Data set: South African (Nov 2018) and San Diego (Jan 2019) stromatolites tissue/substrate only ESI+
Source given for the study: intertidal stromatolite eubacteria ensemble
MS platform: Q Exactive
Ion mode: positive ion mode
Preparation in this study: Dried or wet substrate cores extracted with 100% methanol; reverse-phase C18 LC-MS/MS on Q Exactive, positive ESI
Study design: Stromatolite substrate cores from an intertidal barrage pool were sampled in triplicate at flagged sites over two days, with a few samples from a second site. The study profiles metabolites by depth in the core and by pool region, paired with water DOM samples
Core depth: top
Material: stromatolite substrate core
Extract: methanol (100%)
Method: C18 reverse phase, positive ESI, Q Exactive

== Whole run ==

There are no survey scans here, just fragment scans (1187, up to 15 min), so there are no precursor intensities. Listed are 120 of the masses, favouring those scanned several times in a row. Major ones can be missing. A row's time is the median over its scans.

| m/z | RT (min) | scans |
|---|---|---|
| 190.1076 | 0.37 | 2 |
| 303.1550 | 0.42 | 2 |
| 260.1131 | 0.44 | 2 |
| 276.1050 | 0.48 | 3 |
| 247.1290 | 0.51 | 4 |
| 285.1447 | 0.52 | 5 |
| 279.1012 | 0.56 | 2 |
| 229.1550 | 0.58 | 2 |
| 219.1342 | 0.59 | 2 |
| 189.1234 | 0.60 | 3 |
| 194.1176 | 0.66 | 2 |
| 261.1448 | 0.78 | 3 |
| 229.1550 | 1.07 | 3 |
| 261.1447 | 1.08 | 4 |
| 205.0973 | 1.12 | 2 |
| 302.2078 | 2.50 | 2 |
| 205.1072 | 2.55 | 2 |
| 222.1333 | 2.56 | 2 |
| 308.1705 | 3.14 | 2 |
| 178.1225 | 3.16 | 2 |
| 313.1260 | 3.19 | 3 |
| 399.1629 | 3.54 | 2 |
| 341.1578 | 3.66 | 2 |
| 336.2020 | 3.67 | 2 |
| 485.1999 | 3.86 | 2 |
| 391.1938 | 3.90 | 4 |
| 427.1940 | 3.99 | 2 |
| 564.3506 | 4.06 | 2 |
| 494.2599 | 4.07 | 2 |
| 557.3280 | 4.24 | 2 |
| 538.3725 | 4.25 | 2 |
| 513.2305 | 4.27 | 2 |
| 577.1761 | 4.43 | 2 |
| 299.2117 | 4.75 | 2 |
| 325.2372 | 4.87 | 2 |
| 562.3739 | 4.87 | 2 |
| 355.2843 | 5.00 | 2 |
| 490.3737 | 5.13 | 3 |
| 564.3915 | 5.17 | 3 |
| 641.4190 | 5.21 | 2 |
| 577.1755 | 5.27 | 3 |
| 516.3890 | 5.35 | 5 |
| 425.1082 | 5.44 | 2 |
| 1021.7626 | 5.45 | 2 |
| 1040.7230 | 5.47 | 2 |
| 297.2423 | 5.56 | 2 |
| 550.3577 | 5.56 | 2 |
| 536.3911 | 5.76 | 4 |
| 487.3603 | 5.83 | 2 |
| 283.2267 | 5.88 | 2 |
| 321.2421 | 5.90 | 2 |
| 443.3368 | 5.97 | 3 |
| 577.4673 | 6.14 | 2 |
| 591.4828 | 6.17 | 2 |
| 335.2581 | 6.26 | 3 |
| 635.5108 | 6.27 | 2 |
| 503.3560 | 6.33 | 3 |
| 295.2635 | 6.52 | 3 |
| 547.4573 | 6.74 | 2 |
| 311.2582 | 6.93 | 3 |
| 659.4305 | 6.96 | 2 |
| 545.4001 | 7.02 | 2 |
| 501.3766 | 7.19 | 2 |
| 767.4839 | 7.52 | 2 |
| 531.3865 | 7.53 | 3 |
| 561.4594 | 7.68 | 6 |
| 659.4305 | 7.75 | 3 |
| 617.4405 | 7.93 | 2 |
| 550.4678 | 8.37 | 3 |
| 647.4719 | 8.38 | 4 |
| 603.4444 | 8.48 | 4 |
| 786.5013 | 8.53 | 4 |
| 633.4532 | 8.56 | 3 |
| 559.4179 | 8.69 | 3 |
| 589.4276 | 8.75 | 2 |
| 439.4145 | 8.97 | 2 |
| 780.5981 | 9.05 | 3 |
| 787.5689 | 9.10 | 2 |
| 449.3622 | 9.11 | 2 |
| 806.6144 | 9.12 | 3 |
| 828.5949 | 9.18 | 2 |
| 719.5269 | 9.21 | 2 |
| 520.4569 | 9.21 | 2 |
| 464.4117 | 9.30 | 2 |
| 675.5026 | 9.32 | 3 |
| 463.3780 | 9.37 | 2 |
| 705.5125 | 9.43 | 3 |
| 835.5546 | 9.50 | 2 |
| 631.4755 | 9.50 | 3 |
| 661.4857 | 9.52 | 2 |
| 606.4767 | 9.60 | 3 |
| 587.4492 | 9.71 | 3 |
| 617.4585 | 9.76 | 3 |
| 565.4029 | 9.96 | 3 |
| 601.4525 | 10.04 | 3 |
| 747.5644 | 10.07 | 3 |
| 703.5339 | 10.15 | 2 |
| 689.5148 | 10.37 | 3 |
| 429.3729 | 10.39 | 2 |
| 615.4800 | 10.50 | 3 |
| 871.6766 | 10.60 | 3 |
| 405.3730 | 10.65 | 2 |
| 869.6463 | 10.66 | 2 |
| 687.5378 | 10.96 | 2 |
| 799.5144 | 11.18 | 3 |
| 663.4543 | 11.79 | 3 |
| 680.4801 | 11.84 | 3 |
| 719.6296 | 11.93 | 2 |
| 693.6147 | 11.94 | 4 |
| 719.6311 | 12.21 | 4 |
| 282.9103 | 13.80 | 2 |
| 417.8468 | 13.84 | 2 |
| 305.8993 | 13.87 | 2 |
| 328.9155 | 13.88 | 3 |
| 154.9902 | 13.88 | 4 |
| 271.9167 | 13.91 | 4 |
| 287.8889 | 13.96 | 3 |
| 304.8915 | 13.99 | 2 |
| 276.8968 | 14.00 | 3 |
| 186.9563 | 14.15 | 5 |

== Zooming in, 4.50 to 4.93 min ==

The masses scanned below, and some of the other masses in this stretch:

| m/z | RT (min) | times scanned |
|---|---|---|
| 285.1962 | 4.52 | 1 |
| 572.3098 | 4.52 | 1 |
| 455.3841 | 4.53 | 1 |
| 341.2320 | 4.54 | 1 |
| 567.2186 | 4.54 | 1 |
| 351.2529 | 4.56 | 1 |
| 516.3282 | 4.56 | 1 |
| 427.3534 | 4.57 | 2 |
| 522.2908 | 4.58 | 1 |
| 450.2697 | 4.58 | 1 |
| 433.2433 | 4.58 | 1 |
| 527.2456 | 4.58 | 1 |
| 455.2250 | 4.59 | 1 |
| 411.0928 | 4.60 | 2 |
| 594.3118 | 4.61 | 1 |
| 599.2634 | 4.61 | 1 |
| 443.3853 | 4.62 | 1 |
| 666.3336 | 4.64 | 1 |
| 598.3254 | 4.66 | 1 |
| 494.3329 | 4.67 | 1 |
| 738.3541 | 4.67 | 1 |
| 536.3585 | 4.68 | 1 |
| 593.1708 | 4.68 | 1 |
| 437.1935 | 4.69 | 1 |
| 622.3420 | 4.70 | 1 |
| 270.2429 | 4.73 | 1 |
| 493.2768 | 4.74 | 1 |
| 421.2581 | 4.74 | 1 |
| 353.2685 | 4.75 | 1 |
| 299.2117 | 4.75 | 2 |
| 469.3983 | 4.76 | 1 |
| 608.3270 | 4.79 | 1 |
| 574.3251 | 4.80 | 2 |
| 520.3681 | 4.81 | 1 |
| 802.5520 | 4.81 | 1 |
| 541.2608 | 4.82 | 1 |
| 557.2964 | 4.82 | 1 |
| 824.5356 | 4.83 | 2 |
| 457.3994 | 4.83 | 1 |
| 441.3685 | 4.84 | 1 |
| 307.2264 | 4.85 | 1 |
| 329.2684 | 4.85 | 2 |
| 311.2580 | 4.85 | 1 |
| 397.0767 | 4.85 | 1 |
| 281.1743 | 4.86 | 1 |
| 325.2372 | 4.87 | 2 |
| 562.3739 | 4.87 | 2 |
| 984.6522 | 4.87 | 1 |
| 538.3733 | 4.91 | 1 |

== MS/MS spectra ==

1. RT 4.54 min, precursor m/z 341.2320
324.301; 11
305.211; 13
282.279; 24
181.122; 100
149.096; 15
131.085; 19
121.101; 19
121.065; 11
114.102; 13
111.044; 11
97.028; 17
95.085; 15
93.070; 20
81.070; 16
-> Likely formula C19H32O5 ([M+H]+, ion C19H33O5+).
Peaks: m/z 81.070 C6H9+; m/z 93.070 C7H9+; m/z 95.085 C7H11+; m/z 97.028 C5H5O2+; m/z 111.044 C6H7O2+; m/z 121.065 C8H9O+; m/z 121.101 C9H13+; m/z 131.085 C10H11+; m/z 149.096 C10H13O+; m/z 181.122 C11H17O2+; m/z 305.211 C19H29O3+

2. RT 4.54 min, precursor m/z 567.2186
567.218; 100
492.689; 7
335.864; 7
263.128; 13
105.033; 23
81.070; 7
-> Best ion formula, uncertain: C29H36NaO10+. This scan alone may not settle the call.
Peaks: m/z 81.070 C6H9+; m/z 105.033 C7H5O+; m/z 263.128 C15H19O4+; m/z 567.218 C29H36NaO10+ (precursor)

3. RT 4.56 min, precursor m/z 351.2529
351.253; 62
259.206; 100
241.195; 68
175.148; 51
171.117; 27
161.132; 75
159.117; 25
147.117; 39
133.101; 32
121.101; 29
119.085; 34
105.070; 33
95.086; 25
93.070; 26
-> Likely the lipid MG 18:4 (C21H34O4, [M+H]+).
Peaks: m/z 93.070 C7H9+; m/z 95.086 C7H11+; m/z 105.070 C8H9+; m/z 119.085 C9H11+; m/z 121.101 C9H13+; m/z 133.101 C10H13+; m/z 147.117 C11H15+; m/z 159.117 C12H15+; m/z 161.132 C12H17+; m/z 171.117 C13H15+; m/z 175.148 C13H19+; m/z 241.195 C18H25+; m/z 259.206 C18H27O+; m/z 351.253 C21H35O4+ (precursor)

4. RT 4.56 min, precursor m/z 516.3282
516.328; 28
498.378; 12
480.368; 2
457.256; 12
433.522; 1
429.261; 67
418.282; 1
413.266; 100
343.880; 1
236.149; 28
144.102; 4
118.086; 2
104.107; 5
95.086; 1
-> Likely formula C28H47NO6 ([M+Na]+, ion C28H47NNaO6+). This scan alone may not settle the call.
Peaks: m/z 104.107 C5H14NO+; m/z 144.102 C7H14NO2+; m/z 236.149 C10H22NO5+; m/z 413.266 C24H38NaO4+; m/z 429.261 C24H38NaO5+; m/z 457.256 C25H38NaO6+; m/z 516.328 C28H47NNaO6+ (precursor)
Possible structures for C28H47NO6 [M+Na]+ (probability): CC(CCC(=O)N(CCO)CCO)C1CCC2C3C(=O)CC4CC(O)CCC4(C)C3CC(O)C12C (in silico) (8%); CCOC(=O)CNC(=O)CCC(C)C1CCC2C3C(O)CC4CC(O)CCC4(C)C3CC(O)C12C (3%); not listed (89%)

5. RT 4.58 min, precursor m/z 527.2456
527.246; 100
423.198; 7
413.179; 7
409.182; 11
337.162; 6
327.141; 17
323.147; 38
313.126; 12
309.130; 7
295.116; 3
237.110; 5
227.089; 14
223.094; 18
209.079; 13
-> Likely formula C24H40O11 ([M+Na]+, ion C24H40NaO11+).
Peaks: m/z 209.079 C9H14NaO4+; m/z 223.094 C10H16NaO4+; m/z 227.089 C9H16NaO5+; m/z 237.110 C11H18NaO4+; m/z 309.130 C14H22NaO6+; m/z 313.126 C13H22NaO7+; m/z 323.147 C15H24NaO6+; m/z 327.141 C14H24NaO7+; m/z 337.162 C16H26NaO6+; m/z 409.182 C19H30NaO8+; m/z 413.179 C18H30NaO9+; m/z 423.198 C20H32NaO8+; m/z 527.246 C24H40NaO11+ (precursor)

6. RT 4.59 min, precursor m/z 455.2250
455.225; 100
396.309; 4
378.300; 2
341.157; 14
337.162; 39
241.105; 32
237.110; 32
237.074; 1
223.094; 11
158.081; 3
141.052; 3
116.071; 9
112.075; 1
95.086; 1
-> Likely formula C21H36O9 ([M+Na]+, ion C21H36NaO9+).
Peaks: m/z 141.052 C5H10NaO3+; m/z 223.094 C10H16NaO4+; m/z 237.110 C11H18NaO4+; m/z 241.105 C10H18NaO5+; m/z 337.162 C16H26NaO6+; m/z 341.157 C15H26NaO7+; m/z 455.225 C21H36NaO9+ (precursor)

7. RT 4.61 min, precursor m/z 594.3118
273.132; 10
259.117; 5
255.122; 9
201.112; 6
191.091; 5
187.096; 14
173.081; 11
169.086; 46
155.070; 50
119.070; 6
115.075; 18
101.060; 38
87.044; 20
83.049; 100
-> Likely formula C27H44O13 ([M+NH4]+, ion C27H48NO13+).
Peaks: m/z 83.049 C5H7O+; m/z 87.044 C4H7O2+; m/z 101.060 C5H9O2+; m/z 115.075 C6H11O2+; m/z 119.070 C5H11O3+; m/z 155.070 C8H11O3+; m/z 169.086 C9H13O3+; m/z 173.081 C8H13O4+; m/z 187.096 C9H15O4+; m/z 191.091 C8H15O5+; m/z 201.112 C10H17O4+; m/z 255.122 C13H19O5+; m/z 259.117 C12H19O6+; m/z 273.132 C13H21O6+

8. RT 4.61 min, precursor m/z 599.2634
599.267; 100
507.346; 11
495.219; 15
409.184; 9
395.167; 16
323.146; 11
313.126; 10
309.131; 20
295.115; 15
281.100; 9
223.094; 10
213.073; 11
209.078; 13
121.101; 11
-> Likely formula C27H44O13 ([M+Na]+, ion C27H44NaO13+).
Peaks: m/z 121.101 C9H13+; m/z 209.078 C9H14NaO4+; m/z 213.073 C8H14NaO5+; m/z 223.094 C10H16NaO4+; m/z 281.100 C12H18NaO6+; m/z 295.115 C13H20NaO6+; m/z 309.131 C14H22NaO6+; m/z 313.126 C13H22NaO7+; m/z 323.146 C15H24NaO6+; m/z 395.167 C18H28NaO8+; m/z 495.219 C23H36NaO10+; m/z 599.267 C27H44NaO13+ (precursor)

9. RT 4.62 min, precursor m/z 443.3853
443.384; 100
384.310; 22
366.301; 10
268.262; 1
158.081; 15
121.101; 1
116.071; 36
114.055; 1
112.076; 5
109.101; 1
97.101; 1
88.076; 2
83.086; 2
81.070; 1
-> Formula candidates: C25H51N2O4+ 0.35. Mass differences fit C3H9N to 384.310. By mass alone: 158.081 C7H12NO3+, 116.071 C5H10NO2+, 112.076 C6H10NO+, 88.076 C4H10NO+, 83.086 C6H11+.

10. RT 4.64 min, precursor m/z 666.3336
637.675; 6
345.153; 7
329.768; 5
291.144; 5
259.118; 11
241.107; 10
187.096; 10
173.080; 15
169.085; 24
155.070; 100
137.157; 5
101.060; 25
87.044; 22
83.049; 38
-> Likely formula C30H48O15 ([M+NH4]+, ion C30H52NO15+). Likely class: Carboxylic acids and derivatives.
Peaks: m/z 83.049 C5H7O+; m/z 87.044 C4H7O2+; m/z 101.060 C5H9O2+; m/z 155.070 C8H11O3+; m/z 169.085 C9H13O3+; m/z 173.080 C8H13O4+; m/z 187.096 C9H15O4+; m/z 241.107 C12H17O5+; m/z 259.118 C12H19O6+; m/z 291.144 C13H23O7+; m/z 345.153 C16H25O8+

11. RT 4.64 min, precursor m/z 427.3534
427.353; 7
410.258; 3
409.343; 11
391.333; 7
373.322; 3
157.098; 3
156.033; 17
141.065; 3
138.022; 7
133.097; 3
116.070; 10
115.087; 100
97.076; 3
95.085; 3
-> Likely formula C24H46N2O4 ([M+H]+, ion C24H47N2O4+). Likely class: Carboxylic acids and derivatives.
Peaks: m/z 115.087 C5H11N2O+; m/z 116.070 C5H10NO2+; m/z 391.333 C24H43N2O2+; m/z 409.343 C24H45N2O3+; m/z 427.353 C24H47N2O4+ (precursor)

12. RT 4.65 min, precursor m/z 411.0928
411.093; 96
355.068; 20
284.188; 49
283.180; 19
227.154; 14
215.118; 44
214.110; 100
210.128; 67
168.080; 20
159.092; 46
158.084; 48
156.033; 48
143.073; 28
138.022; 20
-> By mass alone: 159.092 C10H11N2+. Often a marker: 159.092 (tryptophan immonium); isomers are possible.

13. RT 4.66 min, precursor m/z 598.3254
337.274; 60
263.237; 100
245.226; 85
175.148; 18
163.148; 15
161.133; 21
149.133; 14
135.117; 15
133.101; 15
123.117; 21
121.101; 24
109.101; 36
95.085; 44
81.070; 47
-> Tentatively the lipid SQMG 18:2 (C27H48O11S, [M+NH4]+).
Peaks: m/z 81.070 C6H9+; m/z 95.085 C7H11+; m/z 109.101 C8H13+; m/z 121.101 C9H13+; m/z 123.117 C9H15+; m/z 133.101 C10H13+; m/z 135.117 C10H15+; m/z 149.133 C11H17+; m/z 161.133 C12H17+; m/z 163.148 C12H19+; m/z 175.148 C13H19+; m/z 245.226 C18H29+; m/z 263.237 C18H31O+; m/z 337.274 C21H37O3+

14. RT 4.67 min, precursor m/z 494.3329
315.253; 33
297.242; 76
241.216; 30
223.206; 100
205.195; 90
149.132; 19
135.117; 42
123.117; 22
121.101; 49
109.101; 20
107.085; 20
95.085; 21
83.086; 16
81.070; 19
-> Formula candidates: C24H48NO9+ 0.74. If right, neutral C24H44O9, [M+NH4]+. Under C24H48NO9+: fragments: 315.253 C18H35O4+, 297.242 C18H33O3+, 241.216 C15H29O2+, 223.206 C15H27O+, 205.195 C15H25+, 149.132 C11H17+, 135.117 C10H15+, 123.117 C9H15+, 121.101 C9H13+, 109.101 C8H13+, 107.085 C8H11+, 95.085 C7H11+, 83.086 C6H11+, 81.070 C6H9+.

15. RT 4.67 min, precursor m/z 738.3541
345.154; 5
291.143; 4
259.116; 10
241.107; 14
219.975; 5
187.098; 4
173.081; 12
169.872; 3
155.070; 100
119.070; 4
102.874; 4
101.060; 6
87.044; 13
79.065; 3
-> Likely formula C33H52O17 ([M+NH4]+, ion C33H56NO17+). Likely class: Carboxylic acids and derivatives.
Peaks: m/z 87.044 C4H7O2+; m/z 101.060 C5H9O2+; m/z 155.070 C8H11O3+; m/z 173.081 C8H13O4+; m/z 241.107 C12H17O5+; m/z 291.143 C13H23O7+; m/z 345.154 C16H25O8+
Possible structures for C33H52O17 [M+NH4]+ (probability): COC(=O)CC(C)OC(=O)CC(C)OC(=O)CC(C)OC(=O)CC(C)OC(=O)CC(C)OC(=O)CC(C)OC(=O)CC(C)OC(=O)CC(C)O (in silico) (19%); not listed (81%)

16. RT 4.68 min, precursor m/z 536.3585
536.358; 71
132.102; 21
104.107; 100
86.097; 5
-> Best ion formula, uncertain: C28H51NNaO7+. Another ion of the same compound would help confirm this.
Peaks: m/z 86.097 C5H12N+; m/z 104.107 C5H14NO+; m/z 132.102 C6H14NO2+; m/z 536.358 C28H51NNaO7+ (precursor)

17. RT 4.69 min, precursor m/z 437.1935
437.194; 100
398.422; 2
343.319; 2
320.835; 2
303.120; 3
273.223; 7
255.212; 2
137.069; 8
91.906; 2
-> Best ion formula, uncertain: C24H30NaO6+.

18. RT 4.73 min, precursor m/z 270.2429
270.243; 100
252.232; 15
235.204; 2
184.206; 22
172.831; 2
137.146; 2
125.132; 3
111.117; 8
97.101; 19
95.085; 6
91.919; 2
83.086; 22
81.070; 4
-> Composition C16H32NO2+; not identified further.
Peaks: m/z 81.070 C6H9+; m/z 83.086 C6H11+; m/z 95.085 C7H11+; m/z 97.101 C7H13+; m/z 111.117 C8H15+; m/z 125.132 C9H17+; m/z 184.206 C12H26N+; m/z 252.232 C16H30NO+; m/z 270.243 C16H32NO2+ (precursor)

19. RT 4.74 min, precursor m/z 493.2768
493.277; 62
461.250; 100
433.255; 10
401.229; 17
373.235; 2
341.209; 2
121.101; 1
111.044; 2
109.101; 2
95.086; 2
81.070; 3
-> Likely formula C25H42O8 ([M+Na]+, ion C25H42NaO8+).
Peaks: m/z 401.229 C22H34NaO5+; m/z 433.255 C23H38NaO6+; m/z 461.250 C24H38NaO7+; m/z 493.277 C25H42NaO8+ (precursor)

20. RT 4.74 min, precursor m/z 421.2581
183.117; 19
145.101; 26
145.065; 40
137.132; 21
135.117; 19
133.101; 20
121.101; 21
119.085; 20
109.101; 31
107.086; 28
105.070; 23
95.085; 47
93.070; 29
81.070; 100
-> Likely formula C24H36O6 ([M+H]+, ion C24H37O6+).
Peaks: m/z 81.070 C6H9+; m/z 93.070 C7H9+; m/z 95.085 C7H11+; m/z 105.070 C8H9+; m/z 107.086 C8H11+; m/z 109.101 C8H13+; m/z 119.085 C9H11+; m/z 121.101 C9H13+; m/z 133.101 C10H13+; m/z 135.117 C10H15+; m/z 137.132 C10H17+; m/z 145.065 C10H9O+; m/z 145.101 C11H13+; m/z 183.117 C14H15+

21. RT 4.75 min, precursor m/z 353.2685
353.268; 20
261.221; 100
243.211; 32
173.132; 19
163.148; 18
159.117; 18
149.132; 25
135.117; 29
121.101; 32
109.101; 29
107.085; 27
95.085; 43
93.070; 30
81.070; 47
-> Composition C21H37O4+; not identified further. Likely class: Fatty Acyls.
Peaks: m/z 81.070 C6H9+; m/z 93.070 C7H9+; m/z 95.085 C7H11+; m/z 107.085 C8H11+; m/z 109.101 C8H13+; m/z 121.101 C9H13+; m/z 135.117 C10H15+; m/z 149.132 C11H17+; m/z 159.117 C12H15+; m/z 163.148 C12H19+; m/z 173.132 C13H17+; m/z 243.211 C18H27+; m/z 261.221 C18H29O+; m/z 353.268 C21H37O4+ (precursor)

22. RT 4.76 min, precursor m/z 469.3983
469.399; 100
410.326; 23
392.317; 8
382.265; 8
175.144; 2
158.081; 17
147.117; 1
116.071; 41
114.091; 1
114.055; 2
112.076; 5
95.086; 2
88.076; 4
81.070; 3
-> Formula candidates: C27H53N2O4+ 0.51. If right, neutral C27H52N2O4, [M+H]+. Under C27H53N2O4+: assigned product ions: 410.326 C24H44NO4+, 392.317 C24H42NO3+, 175.144 C8H19N2O2+, 158.081 C7H12NO3+, 116.071 C5H10NO2+, 114.055 C5H8NO2+, 112.076 C6H10NO+, 95.086 C7H11+, 88.076 C4H10NO+, 81.070 C6H9+. Mass differences fit C3H9N to 410.326.

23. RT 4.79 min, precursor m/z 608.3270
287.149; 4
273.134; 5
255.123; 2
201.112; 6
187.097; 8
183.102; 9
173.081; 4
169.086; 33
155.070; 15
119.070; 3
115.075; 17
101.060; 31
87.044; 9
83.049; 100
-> Likely formula C28H46O13 ([M+NH4]+, ion C28H50NO13+). Likely class: Carboxylic acids and derivatives.
Peaks: m/z 83.049 C5H7O+; m/z 87.044 C4H7O2+; m/z 101.060 C5H9O2+; m/z 115.075 C6H11O2+; m/z 155.070 C8H11O3+; m/z 169.086 C9H13O3+; m/z 173.081 C8H13O4+; m/z 183.102 C10H15O3+; m/z 187.097 C9H15O4+; m/z 201.112 C10H17O4+; m/z 273.134 C13H21O6+; m/z 287.149 C14H23O6+

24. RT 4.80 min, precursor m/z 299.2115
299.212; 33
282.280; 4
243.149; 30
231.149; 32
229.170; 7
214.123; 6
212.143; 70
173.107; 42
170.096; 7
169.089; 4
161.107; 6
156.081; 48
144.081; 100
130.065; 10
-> Likely formula C19H26N2O ([M+H]+, ion C19H27N2O+). Likely class: Indoles and derivatives.
Peaks: m/z 130.065 C9H8N+; m/z 144.081 C10H10N+; m/z 156.081 C11H10N+; m/z 161.107 C10H13N2+; m/z 170.096 C12H12N+; m/z 173.107 C11H13N2+; m/z 212.143 C15H18N+; m/z 214.123 C14H16NO+; m/z 229.170 C15H21N2+; m/z 231.149 C14H19N2O+; m/z 243.149 C15H19N2O+; m/z 299.212 C19H27N2O+ (precursor)

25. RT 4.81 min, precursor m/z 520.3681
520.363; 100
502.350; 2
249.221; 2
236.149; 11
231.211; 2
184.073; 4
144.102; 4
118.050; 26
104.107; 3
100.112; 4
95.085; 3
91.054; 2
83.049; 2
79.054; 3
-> Formula candidates: C27H54NO6S+ 0.29. By mass alone: 144.102 C7H14NO2+, 118.050 C4H8NO3+, 104.107 C5H14NO+, 100.112 C6H14N+, 95.085 C7H11+, 91.054 C7H7+, 83.049 C5H7O+, 79.054 C6H7+.

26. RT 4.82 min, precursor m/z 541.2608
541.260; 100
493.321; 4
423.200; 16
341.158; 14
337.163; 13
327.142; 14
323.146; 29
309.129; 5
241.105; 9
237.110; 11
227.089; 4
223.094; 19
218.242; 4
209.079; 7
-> Likely formula C25H42O11 ([M+Na]+, ion C25H42NaO11+).
Peaks: m/z 209.079 C9H14NaO4+; m/z 223.094 C10H16NaO4+; m/z 227.089 C9H16NaO5+; m/z 237.110 C11H18NaO4+; m/z 241.105 C10H18NaO5+; m/z 323.146 C15H24NaO6+; m/z 327.142 C14H24NaO7+; m/z 337.163 C16H26NaO6+; m/z 541.260 C25H42NaO11+ (precursor)

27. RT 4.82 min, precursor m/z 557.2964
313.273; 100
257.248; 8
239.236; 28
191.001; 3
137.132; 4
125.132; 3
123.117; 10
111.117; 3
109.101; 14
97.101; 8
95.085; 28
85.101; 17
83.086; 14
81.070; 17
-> Likely formula C25H48O11S ([M+H]+, ion C25H49O11S+). Likely class: Glycerolipids.
Peaks: m/z 81.070 C6H9+; m/z 83.086 C6H11+; m/z 85.101 C6H13+; m/z 95.085 C7H11+; m/z 97.101 C7H13+; m/z 109.101 C8H13+; m/z 123.117 C9H15+; m/z 239.236 C16H31O+; m/z 257.248 C16H33O2+; m/z 313.273 C19H37O3+

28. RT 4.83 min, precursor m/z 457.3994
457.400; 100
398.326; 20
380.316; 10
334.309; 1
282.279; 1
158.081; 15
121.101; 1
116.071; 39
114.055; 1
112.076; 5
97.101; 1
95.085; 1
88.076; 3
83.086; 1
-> Composition C26H53N2O4+; not identified further.
Peaks: m/z 88.076 C4H10NO+; m/z 112.076 C6H10NO+; m/z 116.071 C5H10NO2+; m/z 158.081 C7H12NO3+; m/z 380.316 C23H42NO3+; m/z 398.326 C23H44NO4+; m/z 457.400 C26H53N2O4+ (precursor)

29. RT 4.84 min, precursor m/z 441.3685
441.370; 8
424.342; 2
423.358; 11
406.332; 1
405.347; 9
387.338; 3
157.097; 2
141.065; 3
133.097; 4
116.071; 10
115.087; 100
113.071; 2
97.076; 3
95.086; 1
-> Likely formula C25H48N2O4 ([M+H]+, ion C25H49N2O4+). Likely class: Carboxylic acids and derivatives.
Peaks: m/z 115.087 C5H11N2O+; m/z 116.071 C5H10NO2+; m/z 405.347 C25H45N2O2+; m/z 423.358 C25H47N2O3+; m/z 441.370 C25H49N2O4+ (precursor)

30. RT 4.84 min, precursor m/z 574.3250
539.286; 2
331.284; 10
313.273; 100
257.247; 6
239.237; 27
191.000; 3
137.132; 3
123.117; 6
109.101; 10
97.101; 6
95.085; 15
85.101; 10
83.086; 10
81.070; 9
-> Appears at about the same time as scan 27, and the two masses fit one molecule, C25H48O11S, as [M+H]+ there and [M+NH4]+ here. Tentatively the lipid SQMG 16:0 (C25H48O11S, [M+NH4]+).
Peaks: m/z 81.070 C6H9+; m/z 83.086 C6H11+; m/z 85.101 C6H13+; m/z 95.085 C7H11+; m/z 97.101 C7H13+; m/z 109.101 C8H13+; m/z 123.117 C9H15+; m/z 239.237 C16H31O+; m/z 257.247 C16H33O2+; m/z 313.273 C19H37O3+; m/z 331.284 C19H39O4+

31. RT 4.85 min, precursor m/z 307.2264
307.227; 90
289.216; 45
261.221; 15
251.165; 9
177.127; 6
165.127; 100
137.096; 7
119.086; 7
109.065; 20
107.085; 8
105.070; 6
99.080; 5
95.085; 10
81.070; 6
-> Composition C19H31O3+; not identified further.
Peaks: m/z 81.070 C6H9+; m/z 95.085 C7H11+; m/z 99.080 C6H11O+; m/z 105.070 C8H9+; m/z 107.085 C8H11+; m/z 109.065 C7H9O+; m/z 119.086 C9H11+; m/z 137.096 C9H13O+; m/z 165.127 C11H17O+; m/z 177.127 C12H17O+; m/z 251.165 C15H23O3+; m/z 261.221 C18H29O+; m/z 289.216 C19H29O2+; m/z 307.227 C19H31O3+ (precursor)

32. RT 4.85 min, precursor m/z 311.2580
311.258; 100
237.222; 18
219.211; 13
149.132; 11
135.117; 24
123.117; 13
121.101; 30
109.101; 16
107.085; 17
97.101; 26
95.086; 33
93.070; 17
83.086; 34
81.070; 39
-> Composition C19H35O3+; not identified further. Likely class: Glycerolipids.
Peaks: m/z 81.070 C6H9+; m/z 83.086 C6H11+; m/z 93.070 C7H9+; m/z 95.086 C7H11+; m/z 97.101 C7H13+; m/z 107.085 C8H11+; m/z 109.101 C8H13+; m/z 121.101 C9H13+; m/z 123.117 C9H15+; m/z 135.117 C10H15+; m/z 149.132 C11H17+; m/z 219.211 C16H27+; m/z 237.222 C16H29O+; m/z 311.258 C19H35O3+ (precursor)

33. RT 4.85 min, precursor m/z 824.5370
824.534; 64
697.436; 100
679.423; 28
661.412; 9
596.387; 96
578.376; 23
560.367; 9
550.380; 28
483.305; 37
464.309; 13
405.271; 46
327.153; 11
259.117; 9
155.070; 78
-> By mass alone: 155.070 C8H11O3+.

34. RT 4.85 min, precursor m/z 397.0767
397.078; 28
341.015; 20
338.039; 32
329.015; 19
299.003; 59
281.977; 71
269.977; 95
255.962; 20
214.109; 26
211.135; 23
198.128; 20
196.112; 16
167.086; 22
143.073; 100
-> Formula candidates: C21H18ClN2O2S+ 0.67. If right, neutral C21H17ClN2O2S, [M+H]+. Under C21H18ClN2O2S+: peaks explained: 341.015 C17H10ClN2O2S+, 338.039 C19H13ClNOS+, 329.015 C16H10ClN2O2S+, 299.003 C15H8ClN2OS+, 196.112 C14H14N+. Mass differences fit C4H8 to 341.015, C5H8 to 329.015.

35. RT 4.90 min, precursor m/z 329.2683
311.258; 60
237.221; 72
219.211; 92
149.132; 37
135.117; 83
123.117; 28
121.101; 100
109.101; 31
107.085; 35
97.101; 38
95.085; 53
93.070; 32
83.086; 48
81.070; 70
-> Composition C19H37O4+; not identified further. Likely class: Glycerolipids.
Peaks: m/z 81.070 C6H9+; m/z 83.086 C6H11+; m/z 93.070 C7H9+; m/z 95.085 C7H11+; m/z 97.101 C7H13+; m/z 107.085 C8H11+; m/z 109.101 C8H13+; m/z 121.101 C9H13+; m/z 123.117 C9H15+; m/z 135.117 C10H15+; m/z 149.132 C11H17+; m/z 219.211 C16H27+; m/z 237.221 C16H29O+; m/z 311.258 C19H35O3+

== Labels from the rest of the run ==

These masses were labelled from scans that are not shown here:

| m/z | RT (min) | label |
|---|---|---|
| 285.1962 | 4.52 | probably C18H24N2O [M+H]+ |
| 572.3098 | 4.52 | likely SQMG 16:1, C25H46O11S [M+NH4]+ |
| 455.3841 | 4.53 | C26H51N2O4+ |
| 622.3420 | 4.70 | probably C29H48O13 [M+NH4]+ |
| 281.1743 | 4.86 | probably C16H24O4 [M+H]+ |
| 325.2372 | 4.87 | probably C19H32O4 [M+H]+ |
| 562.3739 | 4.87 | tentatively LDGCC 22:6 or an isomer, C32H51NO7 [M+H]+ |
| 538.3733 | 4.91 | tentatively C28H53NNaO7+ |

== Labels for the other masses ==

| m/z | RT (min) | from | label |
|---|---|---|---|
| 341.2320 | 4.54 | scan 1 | probably C19H32O5 [M+H]+ |
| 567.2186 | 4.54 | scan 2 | tentatively C29H36NaO10+ |
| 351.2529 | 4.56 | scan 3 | likely MG 18:4, C21H34O4 [M+H]+ |
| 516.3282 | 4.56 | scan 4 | probably C28H47NO6 [M+Na]+ |
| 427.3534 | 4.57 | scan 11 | probably C24H46N2O4 [M+H]+ |
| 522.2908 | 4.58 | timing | probably [M+NH4]+ of the molecule that gives 527.2456 (C24H40O11) |
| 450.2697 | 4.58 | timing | probably [M+NH4]+ of the molecule that gives 455.2250 (C21H36O9) |
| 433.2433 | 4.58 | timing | probably [M+H]+ of the molecule that gives 455.2250 (C21H36O9) |
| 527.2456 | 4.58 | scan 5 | probably C24H40O11 [M+Na]+ |
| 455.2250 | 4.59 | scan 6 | probably C21H36O9 [M+Na]+ |
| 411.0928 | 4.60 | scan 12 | unknown |
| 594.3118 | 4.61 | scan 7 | probably C27H44O13 [M+NH4]+ |
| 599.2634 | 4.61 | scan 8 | probably C27H44O13 [M+Na]+ |
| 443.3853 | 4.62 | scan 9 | unknown |
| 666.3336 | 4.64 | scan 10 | probably C30H48O15 [M+NH4]+ |
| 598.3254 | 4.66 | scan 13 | tentatively SQMG 18:2, C27H48O11S [M+NH4]+ |
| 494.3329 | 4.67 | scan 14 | unknown |
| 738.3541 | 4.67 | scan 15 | probably C33H52O17 [M+NH4]+ |
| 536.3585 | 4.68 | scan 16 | tentatively C28H51NNaO7+ |
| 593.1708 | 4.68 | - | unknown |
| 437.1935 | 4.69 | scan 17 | tentatively C24H30NaO6+ |
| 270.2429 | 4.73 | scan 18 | C16H32NO2+ |
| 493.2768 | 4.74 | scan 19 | probably C25H42O8 [M+Na]+ |
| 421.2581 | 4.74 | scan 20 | probably C24H36O6 [M+H]+ |
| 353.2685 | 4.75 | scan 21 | C21H37O4+ |
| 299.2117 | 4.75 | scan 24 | probably C19H26N2O [M+H]+ |
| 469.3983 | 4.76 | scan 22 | unknown |
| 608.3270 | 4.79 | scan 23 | probably C28H46O13 [M+NH4]+ |
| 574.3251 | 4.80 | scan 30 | tentatively SQMG 16:0, C25H48O11S [M+NH4]+ |
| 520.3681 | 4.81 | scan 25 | unknown |
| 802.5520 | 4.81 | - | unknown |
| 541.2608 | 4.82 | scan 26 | probably C25H42O11 [M+Na]+ |
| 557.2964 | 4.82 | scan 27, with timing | probably [M+H]+ of the molecule that gives 574.3251 (tentatively SQMG 16:0) |
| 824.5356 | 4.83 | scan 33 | unknown |
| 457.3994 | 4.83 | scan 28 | C26H53N2O4+ |
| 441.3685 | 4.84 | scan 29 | probably C25H48N2O4 [M+H]+ |
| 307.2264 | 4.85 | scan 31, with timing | probably [M+H-H2O]+ of the molecule that gives 325.2372 (C19H32O4) |
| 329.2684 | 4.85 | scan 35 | C19H37O4+ |
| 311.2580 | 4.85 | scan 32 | C19H35O3+ |
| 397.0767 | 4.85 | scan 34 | unknown |
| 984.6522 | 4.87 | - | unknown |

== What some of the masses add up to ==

- At 4.58 min, 2 masses probably come from one molecule, C24H40O11: 527.2456 [M+Na]+ and 522.2908 [M+NH4]+.
- At 4.59 min, 3 masses probably come from one molecule, C21H36O9: 455.2250 [M+Na]+, 433.2433 [M+H]+ and 450.2697 [M+NH4]+.
- At 4.80 min, 2 masses probably come from one molecule, tentatively SQMG 16:0 (C25H48O11S): 574.3251 [M+NH4]+ and 557.2964 [M+H]+.
- At 4.87 min, 2 masses probably come from one molecule, C19H32O4: 325.2372 [M+H]+ and 307.2264 [M+H-H2O]+.